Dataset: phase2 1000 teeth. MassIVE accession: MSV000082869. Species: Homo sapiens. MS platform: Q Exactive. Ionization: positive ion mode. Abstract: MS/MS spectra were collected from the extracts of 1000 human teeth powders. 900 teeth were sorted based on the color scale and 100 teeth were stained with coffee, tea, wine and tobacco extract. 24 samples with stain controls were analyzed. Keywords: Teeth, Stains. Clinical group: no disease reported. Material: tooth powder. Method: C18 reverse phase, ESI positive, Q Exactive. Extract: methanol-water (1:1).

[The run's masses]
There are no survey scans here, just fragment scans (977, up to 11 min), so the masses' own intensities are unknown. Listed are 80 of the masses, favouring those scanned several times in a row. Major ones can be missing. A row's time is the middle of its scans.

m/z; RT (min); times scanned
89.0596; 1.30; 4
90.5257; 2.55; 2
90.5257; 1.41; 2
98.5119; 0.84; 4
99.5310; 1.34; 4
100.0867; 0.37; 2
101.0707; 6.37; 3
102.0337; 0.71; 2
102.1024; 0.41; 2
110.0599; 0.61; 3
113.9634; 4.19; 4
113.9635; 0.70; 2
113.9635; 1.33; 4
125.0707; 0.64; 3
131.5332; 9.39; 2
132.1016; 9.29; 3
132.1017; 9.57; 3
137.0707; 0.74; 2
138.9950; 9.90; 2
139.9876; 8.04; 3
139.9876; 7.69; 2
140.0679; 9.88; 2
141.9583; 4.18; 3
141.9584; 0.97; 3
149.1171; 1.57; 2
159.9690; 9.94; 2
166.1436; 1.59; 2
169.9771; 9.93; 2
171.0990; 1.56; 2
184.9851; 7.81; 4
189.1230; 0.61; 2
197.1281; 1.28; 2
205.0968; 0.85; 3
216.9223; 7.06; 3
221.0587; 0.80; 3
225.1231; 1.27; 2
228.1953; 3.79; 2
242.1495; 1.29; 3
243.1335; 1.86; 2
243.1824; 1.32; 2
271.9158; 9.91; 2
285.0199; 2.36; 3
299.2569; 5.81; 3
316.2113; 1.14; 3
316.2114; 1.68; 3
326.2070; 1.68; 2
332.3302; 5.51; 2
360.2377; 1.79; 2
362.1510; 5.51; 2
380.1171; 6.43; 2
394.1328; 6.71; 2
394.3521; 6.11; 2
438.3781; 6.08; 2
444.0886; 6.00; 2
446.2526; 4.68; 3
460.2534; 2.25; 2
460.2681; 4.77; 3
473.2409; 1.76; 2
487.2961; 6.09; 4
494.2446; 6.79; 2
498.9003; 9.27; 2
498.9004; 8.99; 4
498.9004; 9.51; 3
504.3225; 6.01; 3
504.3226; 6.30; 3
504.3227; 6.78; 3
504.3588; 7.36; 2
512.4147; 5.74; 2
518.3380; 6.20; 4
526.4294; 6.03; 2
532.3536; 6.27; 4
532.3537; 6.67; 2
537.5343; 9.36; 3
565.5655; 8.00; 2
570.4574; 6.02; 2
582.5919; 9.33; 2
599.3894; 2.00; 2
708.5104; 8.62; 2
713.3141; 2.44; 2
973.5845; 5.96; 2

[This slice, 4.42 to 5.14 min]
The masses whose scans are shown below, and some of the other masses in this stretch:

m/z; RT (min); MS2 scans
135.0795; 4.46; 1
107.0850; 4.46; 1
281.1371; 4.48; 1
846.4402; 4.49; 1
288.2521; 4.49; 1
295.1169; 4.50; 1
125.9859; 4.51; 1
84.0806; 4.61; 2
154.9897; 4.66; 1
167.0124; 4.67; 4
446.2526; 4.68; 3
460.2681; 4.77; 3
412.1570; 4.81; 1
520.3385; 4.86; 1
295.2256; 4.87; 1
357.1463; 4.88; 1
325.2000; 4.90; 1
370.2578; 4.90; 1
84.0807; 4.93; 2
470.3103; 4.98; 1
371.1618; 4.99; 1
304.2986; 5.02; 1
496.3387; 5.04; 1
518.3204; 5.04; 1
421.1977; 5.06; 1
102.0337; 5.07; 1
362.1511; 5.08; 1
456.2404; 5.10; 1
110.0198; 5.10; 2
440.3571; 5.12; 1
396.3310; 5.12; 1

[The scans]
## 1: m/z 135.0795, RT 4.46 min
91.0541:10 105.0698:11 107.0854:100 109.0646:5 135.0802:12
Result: Ion C9H11O+, likely [M+H]+ of C9H10O; structure open.
Structure candidates for C9H10O [M+H]+, most likely first: 15% 3,4-Dimethylbenzaldehyde, Cc1ccc(C=O)cc1C; 7% 2,4-Dimethylbenzaldehyde, Cc1ccc(C=O)c(C)c1; 4% 3,5-Dimethylbenzaldehyde, Cc1cc(C)cc(C=O)c1; 74% something else
Peak assignments: m/z 91.0541 C7H7+ loss of C2H4O; m/z 105.0698 C8H9+ loss of CH2O; m/z 107.0854 C8H11+ loss of CO; m/z 109.0646 C7H9O+ loss of C2H2; m/z 135.0802 C9H11O+ precursor

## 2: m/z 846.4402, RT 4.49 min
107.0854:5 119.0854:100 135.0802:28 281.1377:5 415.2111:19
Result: [2M+NH4]+ of C24H30O6; a weak lead is Dimethyldibenzylidene sorbitol, Cc1ccc(C2OC3COC(c4ccc(C)c(C)c4)OC3C(C(O)CO)O2)cc1C or something close to it. Another ion of the same compound would help confirm this.
Peak assignments: m/z 107.0854 C8H11+; m/z 119.0854 C9H11+; m/z 135.0802 C9H11O+; m/z 281.1377 C15H21O5+; m/z 415.2111 C24H31O6+

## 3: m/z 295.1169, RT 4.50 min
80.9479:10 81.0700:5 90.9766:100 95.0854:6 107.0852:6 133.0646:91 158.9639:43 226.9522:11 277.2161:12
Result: The ion is C15H19O6+. This scan alone may not settle the call. Much of the strong signal is not assigned to this ion.

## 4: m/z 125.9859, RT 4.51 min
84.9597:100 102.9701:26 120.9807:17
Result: Likely calcium adduct ion: CaC3H4NO2+.

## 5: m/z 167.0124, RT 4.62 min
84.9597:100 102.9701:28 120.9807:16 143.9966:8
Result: Likely inorganic or metal-containing ion.

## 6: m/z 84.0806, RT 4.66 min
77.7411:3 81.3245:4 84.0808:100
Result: Ion formula probably C5H10N+. May be an in-source fragment.

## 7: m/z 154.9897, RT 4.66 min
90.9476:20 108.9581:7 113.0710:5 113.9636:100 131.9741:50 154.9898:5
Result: Likely inorganic or metal-containing ion.

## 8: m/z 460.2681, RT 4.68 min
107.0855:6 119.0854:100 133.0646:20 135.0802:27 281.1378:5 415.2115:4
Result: Ion C26H38NO6+, likely [M+NH4]+ of C26H34O6; structure open. This scan alone may not settle the call.
Peak assignments: m/z 107.0855 C8H11+; m/z 119.0854 C9H11+; m/z 133.0646 C9H9O+; m/z 135.0802 C9H11O+; m/z 281.1378 C15H21O5+ loss of C11H17NO; m/z 415.2115 C24H31O6+ loss of C2H7N

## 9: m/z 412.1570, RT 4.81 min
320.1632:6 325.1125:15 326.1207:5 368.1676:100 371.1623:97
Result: Likely iron adduct ion: FeC16H36O6S+.

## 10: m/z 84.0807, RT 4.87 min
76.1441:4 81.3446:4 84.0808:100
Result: Ion formula probably C5H10N+. This scan alone may not settle the call.

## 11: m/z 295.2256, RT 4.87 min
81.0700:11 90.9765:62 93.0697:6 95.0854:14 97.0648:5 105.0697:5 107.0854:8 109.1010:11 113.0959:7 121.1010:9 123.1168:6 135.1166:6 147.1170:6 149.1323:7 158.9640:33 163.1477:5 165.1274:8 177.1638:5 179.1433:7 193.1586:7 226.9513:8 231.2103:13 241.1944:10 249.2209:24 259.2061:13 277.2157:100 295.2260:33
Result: Ion C18H31O3+, likely [M+H]+ of C18H30O3; structure open.
Peak assignments: m/z 81.0700 C6H9+; m/z 93.0697 C7H9+; m/z 95.0854 C7H11+; m/z 97.0648 C6H9O+ loss of C12H22O2; m/z 105.0697 C8H9+ loss of C10H22O3; m/z 107.0854 C8H11+ loss of C10H20O3; m/z 109.1010 C8H13+ loss of C10H18O3; m/z 113.0959 C7H13O+ loss of C11H18O2; m/z 121.1010 C9H13+ loss of C9H18O3; m/z 123.1168 C9H15+ loss of C9H16O3; m/z 135.1166 C10H15+ loss of C8H16O3; m/z 147.1170 C11H15+ loss of C7H16O3; m/z 149.1323 C11H17+ loss of C7H14O3; m/z 163.1477 C12H19+ loss of C6H12O3; m/z 165.1274 C11H17O+ loss of C7H14O2; m/z 177.1638 C13H21+ loss of C5H10O3; m/z 179.1433 C12H19O+ loss of C6H12O2; m/z 193.1586 C13H21O+ loss of C5H10O2; m/z 231.2103 C17H27+ loss of CH2O2 + H2O; m/z 241.1944 C18H25+ loss of 3 H2O; m/z 249.2209 C17H29O+ loss of CH2O2; m/z 259.2061 C18H27O+ loss of 2 H2O; m/z 277.2157 C18H29O2+ loss of H2O; m/z 295.2260 C18H31O3+ precursor

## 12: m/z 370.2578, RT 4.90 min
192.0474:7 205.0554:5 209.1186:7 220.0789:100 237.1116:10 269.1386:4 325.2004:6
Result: The ion is C20H36NO5+. This scan alone may not settle the call. Much of the strong signal is not assigned to this ion.

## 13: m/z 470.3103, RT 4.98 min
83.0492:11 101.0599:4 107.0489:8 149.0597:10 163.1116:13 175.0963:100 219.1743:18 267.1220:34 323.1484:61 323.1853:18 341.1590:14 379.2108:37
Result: Ion C25H44NO7+, likely [M+NH4]+ of C25H40O7; structure open.
Structure candidates for C25H40O7 [M+NH4]+, most likely first: 20% CCC(=O)OCC(CO)(CO)COC(=O)CCc1cc(C(C)(C)C)c(O)c(C(C)(C)C)c1 (in silico); 80% something else
Peak assignments: m/z 83.0492 C5H7O+; m/z 101.0599 C5H9O2+; m/z 107.0489 C7H7O+; m/z 149.0597 C9H9O2+; m/z 163.1116 C11H15O+; m/z 175.0963 C8H15O4+; m/z 219.1743 C15H23O+; m/z 267.1220 C14H19O5+; m/z 323.1853 C18H27O5+ loss of C7H17NO2; m/z 341.1590 C17H25O7+ loss of C8H19N

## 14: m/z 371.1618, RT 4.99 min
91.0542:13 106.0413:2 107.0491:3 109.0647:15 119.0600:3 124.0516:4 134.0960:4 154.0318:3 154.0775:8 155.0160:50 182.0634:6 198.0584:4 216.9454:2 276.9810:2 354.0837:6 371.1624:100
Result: Likely siloxane background ion. This scan alone may not settle the call.

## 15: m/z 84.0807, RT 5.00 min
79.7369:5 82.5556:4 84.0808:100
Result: Ion formula probably C5H10N+. This scan alone may not settle the call.

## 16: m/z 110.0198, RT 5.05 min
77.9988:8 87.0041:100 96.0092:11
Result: Likely inorganic or metal-containing ion.

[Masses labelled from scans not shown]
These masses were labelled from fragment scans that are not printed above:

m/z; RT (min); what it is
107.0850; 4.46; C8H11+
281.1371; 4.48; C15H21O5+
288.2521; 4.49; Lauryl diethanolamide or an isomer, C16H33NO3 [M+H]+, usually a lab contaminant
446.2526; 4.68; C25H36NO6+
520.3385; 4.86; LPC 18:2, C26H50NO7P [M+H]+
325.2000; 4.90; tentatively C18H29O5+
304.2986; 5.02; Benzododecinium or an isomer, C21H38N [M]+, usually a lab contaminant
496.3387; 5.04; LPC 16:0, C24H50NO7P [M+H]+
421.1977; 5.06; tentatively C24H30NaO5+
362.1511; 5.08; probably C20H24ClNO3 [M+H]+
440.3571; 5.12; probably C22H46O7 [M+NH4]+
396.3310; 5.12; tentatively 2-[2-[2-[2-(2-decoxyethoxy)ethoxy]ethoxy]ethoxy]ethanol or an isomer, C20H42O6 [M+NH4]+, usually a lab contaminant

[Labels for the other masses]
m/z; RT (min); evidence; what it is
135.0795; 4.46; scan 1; probably C9H10O [M+H]+
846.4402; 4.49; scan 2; tentatively Dimethyldibenzylidene sorbitol or an isomer, C24H30O6 [2M+NH4]+
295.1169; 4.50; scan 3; probably C15H19O6+ (the spectrum may be mixed)
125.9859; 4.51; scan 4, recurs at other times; probably a calcium adduct ion (perhaps background, or a peak's tail)
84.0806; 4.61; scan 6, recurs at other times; tentatively C5H10N+ (perhaps background, or a peak's tail)
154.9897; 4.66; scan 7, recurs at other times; probably an inorganic or metal-containing ion (perhaps background, or a peak's tail)
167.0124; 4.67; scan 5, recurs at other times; probably an inorganic or metal-containing ion (perhaps background, or a peak's tail)
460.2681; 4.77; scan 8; probably C26H34O6 [M+NH4]+
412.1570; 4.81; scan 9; probably an iron adduct ion
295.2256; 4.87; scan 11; probably C18H30O3 [M+H]+
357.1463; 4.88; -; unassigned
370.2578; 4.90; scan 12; probably C20H36NO5+ (the spectrum may be mixed)
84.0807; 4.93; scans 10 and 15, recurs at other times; tentatively C5H10N+ (perhaps background, or a peak's tail)
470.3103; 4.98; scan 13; probably C25H40O7 [M+NH4]+
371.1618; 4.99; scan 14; probably a siloxane background ion
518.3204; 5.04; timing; probably [M+Na]+ of the molecule that gives 496.3387 (LPC 16:0)
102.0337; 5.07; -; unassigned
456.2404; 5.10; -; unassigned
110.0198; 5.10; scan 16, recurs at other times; probably an inorganic or metal-containing ion (perhaps background, or a peak's tail)

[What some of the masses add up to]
- At 5.04 min, 2 masses probably come from one molecule, LPC 16:0 (C24H50NO7P): 496.3387 [M+H]+ and 518.3204 [M+Na]+.